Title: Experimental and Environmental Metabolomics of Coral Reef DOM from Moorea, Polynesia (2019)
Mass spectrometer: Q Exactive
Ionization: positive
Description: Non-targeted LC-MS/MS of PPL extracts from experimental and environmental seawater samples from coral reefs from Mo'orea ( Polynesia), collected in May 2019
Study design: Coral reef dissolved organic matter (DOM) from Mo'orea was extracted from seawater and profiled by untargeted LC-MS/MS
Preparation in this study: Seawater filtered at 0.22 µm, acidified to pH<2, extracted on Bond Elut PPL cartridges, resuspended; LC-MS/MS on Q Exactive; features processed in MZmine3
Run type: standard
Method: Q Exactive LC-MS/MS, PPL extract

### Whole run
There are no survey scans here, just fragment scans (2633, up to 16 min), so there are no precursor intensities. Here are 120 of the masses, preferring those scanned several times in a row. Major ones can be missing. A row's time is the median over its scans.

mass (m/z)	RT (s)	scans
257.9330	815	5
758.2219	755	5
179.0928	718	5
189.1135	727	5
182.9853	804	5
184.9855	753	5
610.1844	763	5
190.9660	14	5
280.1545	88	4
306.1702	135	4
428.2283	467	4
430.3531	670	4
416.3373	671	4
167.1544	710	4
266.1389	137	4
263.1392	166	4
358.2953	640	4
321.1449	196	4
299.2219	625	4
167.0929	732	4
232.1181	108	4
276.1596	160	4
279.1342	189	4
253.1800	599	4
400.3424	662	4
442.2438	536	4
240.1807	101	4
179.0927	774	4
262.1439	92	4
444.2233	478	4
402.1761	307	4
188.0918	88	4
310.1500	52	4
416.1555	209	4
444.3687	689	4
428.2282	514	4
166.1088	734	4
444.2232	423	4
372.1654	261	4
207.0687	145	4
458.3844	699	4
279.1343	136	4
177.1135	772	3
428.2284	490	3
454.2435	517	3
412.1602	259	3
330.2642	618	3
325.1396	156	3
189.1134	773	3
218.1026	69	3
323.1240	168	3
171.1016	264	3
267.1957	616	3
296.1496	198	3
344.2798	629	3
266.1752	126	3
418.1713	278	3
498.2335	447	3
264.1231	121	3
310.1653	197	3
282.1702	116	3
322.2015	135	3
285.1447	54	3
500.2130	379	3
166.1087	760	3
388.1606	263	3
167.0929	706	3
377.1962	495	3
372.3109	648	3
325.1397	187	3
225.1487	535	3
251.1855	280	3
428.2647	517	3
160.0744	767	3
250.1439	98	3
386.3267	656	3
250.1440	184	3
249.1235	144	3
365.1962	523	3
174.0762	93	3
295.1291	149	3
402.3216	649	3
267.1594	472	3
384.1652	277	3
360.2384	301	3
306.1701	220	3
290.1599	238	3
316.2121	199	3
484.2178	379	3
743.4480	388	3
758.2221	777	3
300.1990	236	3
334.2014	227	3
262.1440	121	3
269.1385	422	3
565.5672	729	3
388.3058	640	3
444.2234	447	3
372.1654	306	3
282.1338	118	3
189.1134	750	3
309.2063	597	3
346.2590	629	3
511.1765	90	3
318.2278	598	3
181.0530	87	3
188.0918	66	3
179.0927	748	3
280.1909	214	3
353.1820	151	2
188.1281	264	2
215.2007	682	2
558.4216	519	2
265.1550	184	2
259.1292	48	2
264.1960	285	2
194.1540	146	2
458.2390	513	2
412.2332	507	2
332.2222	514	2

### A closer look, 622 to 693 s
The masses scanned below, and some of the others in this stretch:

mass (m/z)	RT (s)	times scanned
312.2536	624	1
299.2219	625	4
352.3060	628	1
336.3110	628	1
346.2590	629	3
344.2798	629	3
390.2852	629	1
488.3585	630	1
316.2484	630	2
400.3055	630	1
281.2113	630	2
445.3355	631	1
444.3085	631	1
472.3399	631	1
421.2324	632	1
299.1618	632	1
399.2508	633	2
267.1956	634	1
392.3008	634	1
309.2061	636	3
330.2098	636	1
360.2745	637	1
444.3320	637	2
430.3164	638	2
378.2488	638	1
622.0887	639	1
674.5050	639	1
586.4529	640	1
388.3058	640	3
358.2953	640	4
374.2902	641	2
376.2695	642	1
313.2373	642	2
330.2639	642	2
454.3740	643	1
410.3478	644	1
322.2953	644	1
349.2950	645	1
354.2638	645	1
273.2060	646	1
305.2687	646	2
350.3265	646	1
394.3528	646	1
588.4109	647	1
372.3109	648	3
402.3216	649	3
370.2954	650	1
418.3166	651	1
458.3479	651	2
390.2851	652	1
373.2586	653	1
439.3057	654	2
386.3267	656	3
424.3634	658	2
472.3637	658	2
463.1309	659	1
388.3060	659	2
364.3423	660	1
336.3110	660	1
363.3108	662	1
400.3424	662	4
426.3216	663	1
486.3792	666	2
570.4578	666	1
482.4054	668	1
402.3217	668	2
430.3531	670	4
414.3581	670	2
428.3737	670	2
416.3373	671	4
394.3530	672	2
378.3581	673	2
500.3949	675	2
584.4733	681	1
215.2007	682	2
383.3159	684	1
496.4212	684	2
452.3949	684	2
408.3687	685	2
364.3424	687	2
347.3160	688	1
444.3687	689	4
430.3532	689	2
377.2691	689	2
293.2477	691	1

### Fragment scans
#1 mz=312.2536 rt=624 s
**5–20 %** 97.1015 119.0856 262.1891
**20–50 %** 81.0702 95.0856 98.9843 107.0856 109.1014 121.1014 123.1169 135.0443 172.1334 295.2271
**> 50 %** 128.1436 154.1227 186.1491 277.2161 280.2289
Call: The ion is C18H34NO3+.
Annotated peaks:
  295.2271 C18H31O3+ (NH3 lost)
  277.2161 C18H29O2+ (H2O + NH3 lost)
  186.1491 C10H20NO2+
  172.1334 C9H18NO2+
  154.1227 C9H16NO+
  135.0443 C8H7O2+
  123.1169 C9H15+
  121.1014 C9H13+
  119.0856 C9H11+
  109.1014 C8H13+
  107.0856 C8H11+
  97.1015 C7H13+
  95.0856 C7H11+
  81.0702 C6H9+

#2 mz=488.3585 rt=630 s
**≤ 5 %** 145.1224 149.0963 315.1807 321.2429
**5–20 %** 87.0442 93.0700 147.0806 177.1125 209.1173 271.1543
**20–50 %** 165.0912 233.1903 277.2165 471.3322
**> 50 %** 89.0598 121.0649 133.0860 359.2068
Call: Likely CC(C)(C)CC(C)(C)c1ccc(OCCOCCOCCOCCOCCOCCO)cc1 (C26H46O7, [M+NH4]+).
Annotated peaks:
  471.3322 C26H47O7+ (NH3 lost)
  359.2068 C18H31O7+ (*c1ccc(OCCOCCOCCOCCOCCOCCO)cc1)
  271.1543 C14H23O5+
  233.1903 C16H25O+ (*CCOc1ccc(C(C)(C)CC(C)(C)C)cc1)
  209.1173 C12H17O3+
  165.0912 C10H13O2+
  149.0963 C10H13O+
  147.0806 C10H11O+
  121.0649 C8H9O+
  93.0700 C7H9+
  87.0442 C4H7O2+
Chance of each structure for C26H46O7 [M+NH4]+:
  CC(C)(C)CC(C)(C)c1ccc(OCCOCCOCCOCCOCCOCCO)cc1 (78%)
  other (22%)

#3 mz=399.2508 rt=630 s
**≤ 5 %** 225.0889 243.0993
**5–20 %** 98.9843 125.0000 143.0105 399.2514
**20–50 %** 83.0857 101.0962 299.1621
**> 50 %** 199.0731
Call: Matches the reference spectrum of Tri(butoxyethyl)phosphate. Formula C18H39O7P, ion [M+H]+, structure O(CCCC)CCOP(=O)(OCCOCCCC)OCCOCCCC.
Annotated peaks:
  399.2514 precursor
  299.1621 C12H28O6P+ (*OP(=O)(OCCOCCCC)OCCOCCCC)
  243.0993 C8H20O6P+
  225.0889 C8H18O5P+
  199.0731 C6H16O5P+
  143.0105 C2H8O5P+
  125.0000 C2H6O4P+
  101.0962 C6H13O+ (*CCOCCCC)
  98.9843 H4O4P+
  83.0857 C6H11+

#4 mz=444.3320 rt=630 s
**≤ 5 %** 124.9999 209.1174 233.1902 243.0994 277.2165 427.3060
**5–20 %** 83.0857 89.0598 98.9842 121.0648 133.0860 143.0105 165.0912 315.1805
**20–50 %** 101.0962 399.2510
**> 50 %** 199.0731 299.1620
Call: Ion C24H46NO6+, likely [M+NH4]+ of C24H42O6; structure open. Much of the strong signal is not assigned to this ion.

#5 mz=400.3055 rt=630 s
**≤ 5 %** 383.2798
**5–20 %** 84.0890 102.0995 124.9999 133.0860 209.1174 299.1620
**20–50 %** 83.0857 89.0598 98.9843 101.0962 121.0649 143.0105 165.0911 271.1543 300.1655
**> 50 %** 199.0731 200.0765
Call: Ion C22H42NO5+, likely [M+NH4]+ of C22H38O5; structure open. Much of the strong signal is not assigned to this ion.

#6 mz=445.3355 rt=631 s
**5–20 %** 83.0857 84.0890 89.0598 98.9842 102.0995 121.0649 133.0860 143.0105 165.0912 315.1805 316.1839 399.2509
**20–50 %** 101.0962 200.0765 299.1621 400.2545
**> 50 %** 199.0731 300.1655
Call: Ion formula probably C24H46NO6+. The selected precursor is its M+1 isotope peak.

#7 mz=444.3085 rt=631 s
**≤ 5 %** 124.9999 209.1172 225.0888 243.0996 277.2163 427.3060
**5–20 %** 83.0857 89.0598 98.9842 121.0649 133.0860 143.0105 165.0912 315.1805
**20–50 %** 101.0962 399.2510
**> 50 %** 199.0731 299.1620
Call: Ion C20H47NO7P+, likely [M+NH4]+ of C20H43O7P; structure open.
Annotated peaks:
  399.2510 C18H40O7P+ (C2H7N lost)
  299.1620 C12H28O6P+
  199.0731 C6H16O5P+
  165.0912 C10H13O2+
  143.0105 C2H8O5P+
  133.0860 C6H13O3+
  124.9999 C2H6O4P+
  121.0649 C8H9O+
  101.0962 C6H13O+
  98.9842 H4O4P+
  89.0598 C4H9O2+
  83.0857 C6H11+
Chance of each structure for C20H43O7P [M+NH4]+:
  CCCCCCOCCOP(=O)(OCCOCCCC)OCCOCCCC (in silico) (10%)
  other (90%)

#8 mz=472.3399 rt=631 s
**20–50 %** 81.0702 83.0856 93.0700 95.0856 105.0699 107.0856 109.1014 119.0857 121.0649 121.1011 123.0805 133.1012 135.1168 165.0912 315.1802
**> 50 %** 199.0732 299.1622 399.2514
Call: Fragments with one fitting formula: 165.0912 C10H13O2+, 135.1168 C10H15+, 133.1012 C10H13+, 123.0805 C8H11O+, 121.1011 C9H13+, 121.0649 C8H9O+, 119.0857 C9H11+, 109.1014 C8H13+, 107.0856 C8H11+, 105.0699 C8H9+, 95.0856 C7H11+, 93.0700 C7H9+, 83.0856 C6H11+, 81.0702 C6H9+.

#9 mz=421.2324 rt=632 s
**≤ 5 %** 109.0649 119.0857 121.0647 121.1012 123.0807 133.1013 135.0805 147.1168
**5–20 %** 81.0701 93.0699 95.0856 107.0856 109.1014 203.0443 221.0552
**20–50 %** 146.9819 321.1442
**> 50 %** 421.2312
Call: Elutes with scan 3, and together they fit one molecule, C18H39O7P, as [M+H]+ there and [M+Na]+ here. Likely Tri(butoxyethyl)phosphate, CCCCOCCOP(=O)(OCCOCCCC)OCCOCCCC (C18H39O7P, [M+Na]+). Likely class: Organic phosphoric acids and derivatives.
Annotated peaks:
  421.2312 precursor
  321.1442 C12H27NaO6P+
  221.0552 C6H15NaO5P+
  203.0443 C6H13NaO4P+
  147.1168 C11H15+
  146.9819 C2H5NaO4P+
  135.0805 C9H11O+
  133.1013 C10H13+
  123.0807 C8H11O+
  121.1012 C9H13+
  121.0647 C8H9O+
  119.0857 C9H11+
  109.1014 C8H13+
  109.0649 C7H9O+
  107.0856 C8H11+
  95.0856 C7H11+
  93.0699 C7H9+
  81.0701 C6H9+
Chance of each structure for C18H39O7P [M+Na]+:
  Tri(butoxyethyl)phosphate, CCCCOCCOP(=O)(OCCOCCCC)OCCOCCCC (80%)
  tris[2-(2-methylpropoxy)ethyl] phosphate, CC(C)COCCOP(=O)(OCCOCC(C)C)OCCOCC(C)C (7%)
  other (13%)

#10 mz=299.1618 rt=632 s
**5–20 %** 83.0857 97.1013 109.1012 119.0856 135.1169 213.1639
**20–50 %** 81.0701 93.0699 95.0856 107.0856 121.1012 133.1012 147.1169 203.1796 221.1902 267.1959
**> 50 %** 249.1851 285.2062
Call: The ion is C12H28O6P+. This scan alone may not settle the call.

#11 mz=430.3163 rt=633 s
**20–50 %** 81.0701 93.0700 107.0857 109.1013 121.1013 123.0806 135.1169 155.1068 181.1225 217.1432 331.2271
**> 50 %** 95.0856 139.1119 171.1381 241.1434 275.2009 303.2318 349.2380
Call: Ion formula probably C23H44NO6+.
Annotated peaks:
  349.2380 C21H33O4+
  331.2271 C21H31O3+
  303.2318 C20H31O2+
  241.1434 C13H21O4+
  217.1432 C11H21O4+
  181.1225 C11H17O2+
  171.1381 C10H19O2+
  155.1068 C9H15O2+
  139.1119 C9H15O+
  135.1169 C10H15+
  123.0806 C8H11O+
  121.1013 C9H13+
  109.1013 C8H13+
  107.0857 C8H11+
  95.0856 C7H11+
  93.0700 C7H9+
  81.0701 C6H9+

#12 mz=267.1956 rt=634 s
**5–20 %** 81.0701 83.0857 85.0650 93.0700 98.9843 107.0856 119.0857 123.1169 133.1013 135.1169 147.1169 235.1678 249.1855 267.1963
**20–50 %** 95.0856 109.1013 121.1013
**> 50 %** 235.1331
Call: The ion is C16H27O3+. May be an in-source fragment.
Annotated peaks:
  267.1963 precursor
  249.1855 C16H25O2+ (H2O lost)
  147.1169 C11H15+
  135.1169 C10H15+
  133.1013 C10H13+
  123.1169 C9H15+
  121.1013 C9H13+
  119.0857 C9H11+
  109.1013 C8H13+
  107.0856 C8H11+
  95.0856 C7H11+
  93.0700 C7H9+
  85.0650 C5H9O+
  83.0857 C6H11+
  81.0701 C6H9+

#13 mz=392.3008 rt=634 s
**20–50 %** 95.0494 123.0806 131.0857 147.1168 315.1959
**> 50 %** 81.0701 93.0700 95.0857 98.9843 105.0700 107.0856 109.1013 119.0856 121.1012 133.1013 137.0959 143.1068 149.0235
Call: Ion formula probably C20H42NO6+.
Annotated peaks:
  147.1168 C11H15+
  143.1068 C8H15O2+
  137.0959 C9H13O+
  133.1013 C10H13+
  131.0857 C10H11+
  123.0806 C8H11O+
  121.1012 C9H13+
  119.0856 C9H11+
  109.1013 C8H13+
  107.0856 C8H11+
  105.0700 C8H9+
  95.0857 C7H11+
  95.0494 C6H7O+
  93.0700 C7H9+
  81.0701 C6H9+

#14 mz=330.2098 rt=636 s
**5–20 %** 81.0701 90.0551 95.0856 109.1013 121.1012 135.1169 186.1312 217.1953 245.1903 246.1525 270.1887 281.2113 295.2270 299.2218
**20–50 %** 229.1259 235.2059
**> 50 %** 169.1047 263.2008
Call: Ion formula probably C17H32NO3S+.
Annotated peaks:
  281.2113 C17H29O3+ (H3NS lost)
  270.1887 C15H28NOS+ (C2H4O2 lost)
  263.2008 C17H27O2+
  246.1525 C12H24NO2S+ (C5H8O lost)
  245.1903 C17H25O+
  235.2059 C16H27O+ (CH5NO2S lost)
  229.1259 C12H21O2S+
  217.1953 C16H25+
  186.1312 C10H20NS+
  169.1047 C10H17S+
  135.1169 C10H15+
  121.1012 C9H13+
  109.1013 C8H13+
  95.0856 C7H11+
  90.0551 C3H8NO2+
  81.0701 C6H9+

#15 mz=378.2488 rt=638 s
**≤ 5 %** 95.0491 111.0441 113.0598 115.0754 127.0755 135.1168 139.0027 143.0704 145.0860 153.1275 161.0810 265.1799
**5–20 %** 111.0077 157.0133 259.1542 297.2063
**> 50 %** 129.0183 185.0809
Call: Tentatively Tributyl citrate, CCCCOC(=O)CC(O)(CC(=O)OCCCC)C(=O)OCCCC (C18H32O7, [M+NH4]+).
Annotated peaks:
  297.2063 C17H29O4+
  259.1542 C13H23O5+
  185.0809 C9H13O4+
  157.0133 C6H5O5+
  129.0183 C5H5O4+
  127.0755 C7H11O2+
  111.0077 C5H3O3+
Chance of each structure for C18H32O7 [M+NH4]+:
  Tributyl citrate, CCCCOC(=O)CC(O)(CC(=O)OCCCC)C(=O)OCCCC (60%)
  tris(2-methylpropyl) 2-hydroxypropane-1,2,3-tricarboxylate, CC(C)COC(=O)CC(O)(CC(=O)OCC(C)C)C(=O)OCC(C)C (10%)
  CCCCOC(=O)CC(O)(CC(=O)OCC(C)C)C(=O)OCC(C)C (4%)
  other (26%)

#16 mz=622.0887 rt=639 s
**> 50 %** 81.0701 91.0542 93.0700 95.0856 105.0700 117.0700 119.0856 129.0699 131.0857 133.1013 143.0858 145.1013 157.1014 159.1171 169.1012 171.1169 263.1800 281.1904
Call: Tentative formulas, best first: C22H24NO20+ 0.75. If C22H24NO20+: assigned ions: 171.1169 C13H15+, 169.1012 C13H13+, 159.1171 C12H15+, 157.1014 C12H13+, 145.1013 C11H13+, 143.0858 C11H11+, 133.1013 C10H13+, 131.0857 C10H11+, 129.0699 C10H9+, 119.0856 C9H11+, 117.0700 C9H9+, 105.0700 C8H9+, 95.0856 C7H11+, 93.0700 C7H9+, 91.0542 C7H7+, 81.0701 C6H9+.

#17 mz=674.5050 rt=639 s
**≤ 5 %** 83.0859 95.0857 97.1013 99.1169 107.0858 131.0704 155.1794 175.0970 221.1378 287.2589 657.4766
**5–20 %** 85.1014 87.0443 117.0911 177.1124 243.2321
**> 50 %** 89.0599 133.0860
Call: [M+NH4]+ of C33H68O12; a weak lead is CCCCCCCCCCCOCCOCCOCCOCCOCCOCCOCCOCCOCCOCCOCCO or something close to it.
Annotated peaks:
  243.2321 C15H31O2+
  177.1124 C8H17O4+
  133.0860 C6H13O3+
  117.0911 C6H13O2+
  97.1013 C7H13+
  89.0599 C4H9O2+
  87.0443 C4H7O2+
  85.1014 C6H13+

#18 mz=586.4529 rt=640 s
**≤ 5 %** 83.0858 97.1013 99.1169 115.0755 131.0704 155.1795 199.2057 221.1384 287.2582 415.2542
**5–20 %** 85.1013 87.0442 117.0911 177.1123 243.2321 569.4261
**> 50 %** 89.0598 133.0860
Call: [M+NH4]+ of C29H60O10; a weak lead is CCCCCCCCCCCOCCOCCOCCOCCOCCOCCOCCOCCOCCO or something close to it.
Annotated peaks:
  569.4261 C29H61O10+ (NH3 lost)
  287.2582 C17H35O3+
  243.2321 C15H31O2+
  177.1123 C8H17O4+
  133.0860 C6H13O3+
  117.0911 C6H13O2+
  89.0598 C4H9O2+
  87.0442 C4H7O2+
  85.1013 C6H13+
Chance of each structure for C29H60O10 [M+NH4]+:
  CCCCCCCCCCCOCCOCCOCCOCCOCCOCCOCCOCCOCCO (48%)
  other (52%)

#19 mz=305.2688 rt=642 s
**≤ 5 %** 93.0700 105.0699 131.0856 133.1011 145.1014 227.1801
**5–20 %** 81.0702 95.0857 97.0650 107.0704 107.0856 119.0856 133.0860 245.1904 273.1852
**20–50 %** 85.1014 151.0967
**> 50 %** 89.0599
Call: [M+H]+ of C17H36O4; a weak lead is 2-[2-(2-undecoxyethoxy)ethoxy]ethanol, CCCCCCCCCCCOCCOCCOCCO or something close to it.
Annotated peaks:
  151.0967 C6H15O4+
  133.1011 C10H13+
  119.0856 C9H11+
  107.0856 C8H11+
  107.0704 C4H11O3+
  97.0650 C6H9O+
  95.0857 C7H11+
  93.0700 C7H9+
  85.1014 C6H13+
  81.0702 C6H9+

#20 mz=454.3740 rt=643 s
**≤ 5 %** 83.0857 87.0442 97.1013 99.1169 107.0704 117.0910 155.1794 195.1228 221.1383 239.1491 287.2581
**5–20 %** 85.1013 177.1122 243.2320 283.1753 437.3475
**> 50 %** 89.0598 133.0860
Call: [M+NH4]+ of C23H48O7; a weak lead is CCCCCCCCCCCOCCOCCOCCOCCOCCOCCO or something close to it.
Annotated peaks:
  437.3475 C23H49O7+ (NH3 lost)
  283.1753 C12H27O7+
  243.2320 C15H31O2+
  177.1122 C8H17O4+
  133.0860 C6H13O3+
  89.0598 C4H9O2+
  85.1013 C6H13+

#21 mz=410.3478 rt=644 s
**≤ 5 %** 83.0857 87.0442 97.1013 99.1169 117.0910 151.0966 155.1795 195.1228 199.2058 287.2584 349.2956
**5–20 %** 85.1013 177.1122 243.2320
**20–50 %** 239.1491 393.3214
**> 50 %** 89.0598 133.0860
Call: [M+NH4]+ of C21H44O6; a weak lead is 2-[2-[2-[2-(2-undecoxyethoxy)ethoxy]ethoxy]ethoxy]ethanol, CCCCCCCCCCCOCCOCCOCCOCCOCCO or something close to it. Likely class: Organooxygen compounds.
Annotated peaks:
  393.3214 C21H45O6+ (NH3 lost)
  239.1491 C10H23O6+
  151.0966 C6H15O4+
  85.1013 C6H13+

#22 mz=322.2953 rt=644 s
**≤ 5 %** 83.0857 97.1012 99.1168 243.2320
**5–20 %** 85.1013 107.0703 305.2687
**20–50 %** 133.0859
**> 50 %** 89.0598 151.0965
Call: Comes out with scan 19, and together they fit one molecule, C17H36O4, as [M+H]+ there and [M+NH4]+ here. [M+NH4]+ of C17H36O4; a weak lead is 2-[2-(2-undecoxyethoxy)ethoxy]ethanol, CCCCCCCCCCCOCCOCCOCCO or something close to it. Likely class: Organooxygen compounds.
Annotated peaks:
  305.2687 C17H37O4+ (NH3 lost)
  151.0965 C6H15O4+
  107.0703 C4H11O3+
  85.1013 C6H13+

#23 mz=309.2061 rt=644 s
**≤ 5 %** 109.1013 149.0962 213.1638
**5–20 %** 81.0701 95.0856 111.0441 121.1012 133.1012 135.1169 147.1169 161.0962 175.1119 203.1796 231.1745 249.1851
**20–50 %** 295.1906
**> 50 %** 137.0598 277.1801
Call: Ion C18H29O4+, likely [M+H]+ of C18H28O4; structure open.
Annotated peaks:
  295.1906 C17H27O4+ (CH2 lost)
  277.1801 C17H25O3+ (CH4O lost)
  249.1851 C16H25O2+ (C2H4O2 lost)
  231.1745 C16H23O+ (C2H6O3 lost)
  213.1638 C16H21+
  203.1796 C15H23+
  175.1119 C12H15O+
  161.0962 C11H13O+
  149.0962 C10H13O+
  147.1169 C11H15+
  137.0598 C8H9O2+
  135.1169 C10H15+
  133.1012 C10H13+
  121.1012 C9H13+
  111.0441 C6H7O2+
  109.1013 C8H13+
  95.0856 C7H11+
  81.0701 C6H9+

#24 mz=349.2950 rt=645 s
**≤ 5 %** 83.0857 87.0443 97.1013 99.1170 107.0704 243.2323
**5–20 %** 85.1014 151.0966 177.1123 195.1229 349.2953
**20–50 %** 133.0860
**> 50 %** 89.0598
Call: The ion is C19H41O5+.
Annotated peaks:
  349.2953 precursor
  195.1229 C8H19O5+
  151.0966 C6H15O4+
  107.0704 C4H11O3+
  85.1014 C6H13+

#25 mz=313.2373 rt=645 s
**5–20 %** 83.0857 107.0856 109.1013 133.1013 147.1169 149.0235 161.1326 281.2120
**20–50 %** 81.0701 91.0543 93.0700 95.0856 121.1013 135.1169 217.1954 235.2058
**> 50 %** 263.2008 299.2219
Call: Tentatively the lipid FA 17:2;O2 methyl ester (C18H32O4, [M+H]+).
Annotated peaks:
  299.2219 C17H31O4+ (CH2 lost)
  281.2120 C17H29O3+ (CH4O lost)
  263.2008 C17H27O2+
  235.2058 C16H27O+ (C2H6O3 lost)
  217.1954 C16H25+
  161.1326 C12H17+
  147.1169 C11H15+
  135.1169 C10H15+
  133.1013 C10H13+
  121.1013 C9H13+
  109.1013 C8H13+
  107.0856 C8H11+
  95.0856 C7H11+
  93.0700 C7H9+
  91.0543 C7H7+
  83.0857 C6H11+
  81.0701 C6H9+

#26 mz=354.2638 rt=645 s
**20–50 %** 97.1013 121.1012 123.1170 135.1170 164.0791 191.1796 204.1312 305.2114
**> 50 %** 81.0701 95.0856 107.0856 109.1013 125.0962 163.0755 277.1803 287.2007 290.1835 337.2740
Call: Ion C20H36NO4+, likely [M+NH4]+ of C20H32O4; structure open.
Annotated peaks:
  305.2114 C19H29O3+
  287.2007 C19H27O2+
  277.1803 C17H25O3+
  191.1796 C14H23+
  163.0755 C10H11O2+
  135.1170 C10H15+
  125.0962 C8H13O+
  123.1170 C9H15+
  121.1012 C9H13+
  109.1013 C8H13+
  107.0856 C8H11+
  97.1013 C7H13+
  95.0856 C7H11+
  81.0701 C6H9+

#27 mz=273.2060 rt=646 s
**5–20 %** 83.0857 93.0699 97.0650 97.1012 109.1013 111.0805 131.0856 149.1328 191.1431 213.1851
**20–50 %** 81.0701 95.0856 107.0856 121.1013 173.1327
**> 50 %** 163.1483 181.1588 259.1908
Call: Ion C15H29O4+, likely [M+H]+ of C15H28O4; structure open.
Annotated peaks:
  259.1908 C14H27O4+ (CH2 lost)
  213.1851 C13H25O2+ (C2H4O2 lost)
  191.1431 C13H19O+
  181.1588 C12H21O+ (C3H8O3 lost)
  173.1327 C13H17+
  163.1483 C12H19+
  149.1328 C11H17+
  131.0856 C10H11+
  121.1013 C9H13+
  111.0805 C7H11O+
  109.1013 C8H13+
  107.0856 C8H11+
  97.1012 C7H13+
  97.0650 C6H9O+
  95.0856 C7H11+
  93.0699 C7H9+
  83.0857 C6H11+
  81.0701 C6H9+
Chance of each structure for C15H28O4 [M+H]+:
  Dimethyl brassylate, COC(=O)CCCCCCCCCCCC(=O)OC (15%)
  other (85%)

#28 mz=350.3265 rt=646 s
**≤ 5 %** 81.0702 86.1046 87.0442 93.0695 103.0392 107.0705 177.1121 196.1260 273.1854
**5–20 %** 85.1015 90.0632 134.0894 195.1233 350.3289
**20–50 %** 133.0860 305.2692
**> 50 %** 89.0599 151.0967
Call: [M+NH4]+ of C19H40O4; a weak lead is 2-[2-(2-tridecoxyethoxy)ethoxy]ethanol, CCCCCCCCCCCCCOCCOCCOCCO or something close to it.
Annotated peaks:
  350.3289 precursor
  305.2692 C17H37O4+ (C2H7N lost)
  151.0967 C6H15O4+
  107.0705 C4H11O3+
  85.1015 C6H13+

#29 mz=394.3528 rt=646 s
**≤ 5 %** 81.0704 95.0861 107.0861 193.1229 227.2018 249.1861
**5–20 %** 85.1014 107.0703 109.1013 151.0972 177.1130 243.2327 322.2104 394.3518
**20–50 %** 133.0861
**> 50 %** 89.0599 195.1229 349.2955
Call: [M+NH4]+ of C21H44O5; a weak lead is 2-[2-[2-(2-tridecoxyethoxy)ethoxy]ethoxy]ethanol, CCCCCCCCCCCCCOCCOCCOCCOCCO or something close to it. Likely class: Organooxygen compounds.
Annotated peaks:
  394.3518 precursor
  349.2955 C19H41O5+ (C2H7N lost)
  195.1229 C8H19O5+
  151.0972 C6H15O4+
  109.1013 C8H13+
  107.0861 C8H11+
  107.0703 C4H11O3+
  95.0861 C7H11+
  85.1014 C6H13+
  81.0704 C6H9+
Chance of each structure for C21H44O5 [M+NH4]+:
  2-[2-[2-(2-tridecoxyethoxy)ethoxy]ethoxy]ethanol, CCCCCCCCCCCCCOCCOCCOCCOCCO (41%)
  other (59%)

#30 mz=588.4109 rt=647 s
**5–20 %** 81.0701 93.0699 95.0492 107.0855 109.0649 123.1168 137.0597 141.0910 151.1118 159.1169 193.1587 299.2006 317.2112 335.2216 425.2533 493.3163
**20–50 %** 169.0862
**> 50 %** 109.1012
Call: Ion C31H58NO9+, likely [M+NH4]+ of C31H54O9; structure open.
Annotated peaks:
  493.3163 C28H45O7+
  317.2112 C20H29O3+
  299.2006 C20H27O2+
  193.1587 C13H21O+
  169.0862 C9H13O3+
  159.1169 C12H15+
  151.1118 C10H15O+
  141.0910 C8H13O2+
  137.0597 C8H9O2+
  123.1168 C9H15+
  109.1012 C8H13+
  109.0649 C7H9O+
  107.0855 C8H11+
  95.0492 C6H7O+
  93.0699 C7H9+
  81.0701 C6H9+

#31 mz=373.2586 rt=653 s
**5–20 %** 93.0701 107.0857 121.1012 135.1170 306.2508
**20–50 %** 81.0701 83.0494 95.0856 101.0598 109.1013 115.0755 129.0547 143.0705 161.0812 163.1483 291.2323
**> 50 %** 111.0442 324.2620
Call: Ion C20H37O6+, likely [M+H]+ of C20H36O6; structure open.
Annotated peaks:
  291.2323 C19H31O2+
  163.1483 C12H19+
  161.0812 C7H13O4+
  143.0705 C7H11O3+
  135.1170 C10H15+
  129.0547 C6H9O3+
  121.1012 C9H13+
  115.0755 C6H11O2+
  111.0442 C6H7O2+
  109.1013 C8H13+
  107.0857 C8H11+
  101.0598 C5H9O2+
  95.0856 C7H11+
  93.0701 C7H9+
  83.0494 C5H7O+
  81.0701 C6H9+

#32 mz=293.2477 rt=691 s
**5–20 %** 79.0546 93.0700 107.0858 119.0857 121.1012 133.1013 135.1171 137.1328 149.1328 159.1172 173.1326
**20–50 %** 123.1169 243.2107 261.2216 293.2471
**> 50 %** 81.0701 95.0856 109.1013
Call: Tentatively the lipid FA 18:3 methyl ester (C19H32O2, [M+H]+).
Annotated peaks:
  293.2471 precursor
  261.2216 C18H29O+ (CH4O lost)
  243.2107 C18H27+
  159.1172 C12H15+
  149.1328 C11H17+
  137.1328 C10H17+
  135.1171 C10H15+
  133.1013 C10H13+
  123.1169 C9H15+
  121.1012 C9H13+
  119.0857 C9H11+
  109.1013 C8H13+
  107.0858 C8H11+
  95.0856 C7H11+
  93.0700 C7H9+
  81.0701 C6H9+
  79.0546 C6H7+

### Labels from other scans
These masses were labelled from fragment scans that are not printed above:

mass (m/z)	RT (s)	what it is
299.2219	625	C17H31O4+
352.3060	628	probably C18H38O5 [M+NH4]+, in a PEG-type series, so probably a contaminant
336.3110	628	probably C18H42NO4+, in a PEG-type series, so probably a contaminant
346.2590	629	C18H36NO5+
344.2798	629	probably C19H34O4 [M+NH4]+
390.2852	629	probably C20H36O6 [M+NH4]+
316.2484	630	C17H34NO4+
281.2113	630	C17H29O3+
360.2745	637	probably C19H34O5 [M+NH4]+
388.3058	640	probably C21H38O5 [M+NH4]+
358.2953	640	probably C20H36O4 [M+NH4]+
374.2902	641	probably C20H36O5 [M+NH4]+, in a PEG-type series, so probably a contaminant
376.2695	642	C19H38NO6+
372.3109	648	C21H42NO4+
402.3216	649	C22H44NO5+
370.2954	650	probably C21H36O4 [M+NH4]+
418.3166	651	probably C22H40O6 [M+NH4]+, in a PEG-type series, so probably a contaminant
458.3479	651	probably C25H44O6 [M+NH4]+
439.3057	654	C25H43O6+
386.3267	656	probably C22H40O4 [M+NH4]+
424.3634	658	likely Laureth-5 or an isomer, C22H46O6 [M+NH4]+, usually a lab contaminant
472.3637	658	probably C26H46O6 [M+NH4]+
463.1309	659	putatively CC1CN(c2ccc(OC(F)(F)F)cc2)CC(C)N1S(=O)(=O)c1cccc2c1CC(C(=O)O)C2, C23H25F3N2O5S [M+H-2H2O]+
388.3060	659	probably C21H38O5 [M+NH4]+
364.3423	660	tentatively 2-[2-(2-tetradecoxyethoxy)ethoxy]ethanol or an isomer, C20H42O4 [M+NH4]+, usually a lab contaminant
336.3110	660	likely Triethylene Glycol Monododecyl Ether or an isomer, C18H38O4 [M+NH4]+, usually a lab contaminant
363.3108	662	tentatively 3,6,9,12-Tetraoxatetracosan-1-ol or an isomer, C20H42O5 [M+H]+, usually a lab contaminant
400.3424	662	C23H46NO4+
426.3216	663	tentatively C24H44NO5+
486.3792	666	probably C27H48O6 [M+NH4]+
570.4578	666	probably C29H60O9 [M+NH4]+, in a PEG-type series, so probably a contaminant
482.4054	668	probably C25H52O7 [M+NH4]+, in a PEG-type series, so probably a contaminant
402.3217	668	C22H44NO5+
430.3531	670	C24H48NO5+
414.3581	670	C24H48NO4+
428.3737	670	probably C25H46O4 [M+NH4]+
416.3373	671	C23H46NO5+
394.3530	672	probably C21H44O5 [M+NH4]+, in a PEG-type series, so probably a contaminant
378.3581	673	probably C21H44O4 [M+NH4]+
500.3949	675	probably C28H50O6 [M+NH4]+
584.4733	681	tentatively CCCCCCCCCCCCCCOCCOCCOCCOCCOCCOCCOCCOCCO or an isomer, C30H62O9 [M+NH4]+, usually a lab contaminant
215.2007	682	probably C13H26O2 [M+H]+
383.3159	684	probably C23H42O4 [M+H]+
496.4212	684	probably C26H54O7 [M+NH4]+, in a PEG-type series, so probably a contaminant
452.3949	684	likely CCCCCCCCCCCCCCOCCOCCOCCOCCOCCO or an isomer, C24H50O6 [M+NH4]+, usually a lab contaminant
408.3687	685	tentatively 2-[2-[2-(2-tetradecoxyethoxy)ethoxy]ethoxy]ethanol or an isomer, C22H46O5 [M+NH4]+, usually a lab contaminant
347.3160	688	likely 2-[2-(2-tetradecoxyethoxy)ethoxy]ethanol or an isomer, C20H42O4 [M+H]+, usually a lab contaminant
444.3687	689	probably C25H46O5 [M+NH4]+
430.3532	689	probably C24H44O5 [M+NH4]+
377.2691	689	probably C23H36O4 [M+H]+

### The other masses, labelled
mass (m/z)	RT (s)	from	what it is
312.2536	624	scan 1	C18H34NO3+, in a PEG-type series, so probably a contaminant
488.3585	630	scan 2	likely CC(C)(C)CC(C)(C)c1ccc(OCCOCCOCCOCCOCCOCCO)cc1, C26H46O7 [M+NH4]+, usually a lab contaminant
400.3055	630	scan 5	probably C22H38O5 [M+NH4]+ (the spectrum may be mixed), in a PEG-type series, so probably a contaminant
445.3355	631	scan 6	perhaps an isotope peak of C24H46NO6+
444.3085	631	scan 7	probably C20H43O7P [M+NH4]+
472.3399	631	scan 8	not assigned
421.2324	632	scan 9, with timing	probably [M+Na]+ of the molecule that gives 399.2508 (putatively Tri(butoxyethyl)phosphate), usually a lab contaminant
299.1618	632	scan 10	probably C12H28O6P+
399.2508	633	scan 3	putatively Tri(butoxyethyl)phosphate, C18H39O7P [M+H]+, usually a lab contaminant
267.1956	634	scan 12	C16H27O3+
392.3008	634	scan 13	tentatively C20H42NO6+
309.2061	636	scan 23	probably C18H28O4 [M+H]+
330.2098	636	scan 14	tentatively C17H32NO3S+
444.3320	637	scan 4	probably C24H42O6 [M+NH4]+ (the spectrum may be mixed), in a PEG-type series, so probably a contaminant
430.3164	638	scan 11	tentatively C23H44NO6+
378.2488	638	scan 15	tentatively Tributyl citrate, C18H32O7 [M+NH4]+, usually a lab contaminant
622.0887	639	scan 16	not assigned
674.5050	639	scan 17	tentatively CCCCCCCCCCCOCCOCCOCCOCCOCCOCCOCCOCCOCCOCCOCCO or an isomer, C33H68O12 [M+NH4]+, usually a lab contaminant
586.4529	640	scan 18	tentatively CCCCCCCCCCCOCCOCCOCCOCCOCCOCCOCCOCCOCCO or an isomer, C29H60O10 [M+NH4]+, usually a lab contaminant
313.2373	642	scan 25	tentatively FA 17:2;O2 methyl ester, C18H32O4 [M+H]+
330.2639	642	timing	probably [M+NH4]+ of the molecule that gives 313.2373 (tentatively FA 17:2;O2 methyl ester)
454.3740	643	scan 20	tentatively CCCCCCCCCCCOCCOCCOCCOCCOCCOCCO or an isomer, C23H48O7 [M+NH4]+, usually a lab contaminant
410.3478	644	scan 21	tentatively 2-[2-[2-[2-(2-undecoxyethoxy)ethoxy]ethoxy]ethoxy]ethanol or an isomer, C21H44O6 [M+NH4]+, usually a lab contaminant
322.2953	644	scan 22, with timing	probably [M+NH4]+ of the molecule that gives 305.2687 (tentatively 2-[2-(2-undecoxyethoxy)ethoxy]ethanol or an isomer), usually a lab contaminant
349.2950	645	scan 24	C19H41O5+
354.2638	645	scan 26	probably C20H32O4 [M+NH4]+
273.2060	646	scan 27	probably C15H28O4 [M+H]+
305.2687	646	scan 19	tentatively 2-[2-(2-undecoxyethoxy)ethoxy]ethanol or an isomer, C17H36O4 [M+H]+, usually a lab contaminant
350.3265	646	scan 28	tentatively 2-[2-(2-tridecoxyethoxy)ethoxy]ethanol or an isomer, C19H40O4 [M+NH4]+, usually a lab contaminant
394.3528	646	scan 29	tentatively 2-[2-[2-(2-tridecoxyethoxy)ethoxy]ethoxy]ethanol or an isomer, C21H44O5 [M+NH4]+, usually a lab contaminant
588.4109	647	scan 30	probably C31H54O9 [M+NH4]+
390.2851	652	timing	probably [M+NH4]+ of the molecule that gives 373.2586 (C20H36O6)
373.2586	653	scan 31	probably C20H36O6 [M+H]+
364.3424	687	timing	probably [M+NH4]+ of the molecule that gives 347.3160 (likely 2-[2-(2-tetradecoxyethoxy)ethoxy]ethanol or an isomer), usually a lab contaminant
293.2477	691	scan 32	tentatively FA 18:3 methyl ester, C19H32O2 [M+H]+

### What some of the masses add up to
- At 633 s, 2 masses probably come from one molecule, putatively Tri(butoxyethyl)phosphate (C18H39O7P), usually a lab contaminant: 399.2508 [M+H]+ and 421.2324 [M+Na]+.
- At 642 s, 2 masses probably come from one molecule, tentatively FA 17:2;O2 methyl ester (C18H32O4): 313.2373 [M+H]+ and 330.2639 [M+NH4]+.
- At 646 s, 2 masses probably come from one molecule, tentatively 2-[2-(2-undecoxyethoxy)ethoxy]ethanol or an isomer (C17H36O4), usually a lab contaminant: 305.2687 [M+H]+ and 322.2953 [M+NH4]+.
- At 653 s, 2 masses probably come from one molecule, C20H36O6: 373.2586 [M+H]+ and 390.2851 [M+NH4]+.
- At 688 s, 2 masses probably come from one molecule, likely 2-[2-(2-tetradecoxyethoxy)ethoxy]ethanol or an isomer (C20H42O4), usually a lab contaminant: 347.3160 [M+H]+ and 364.3424 [M+NH4]+.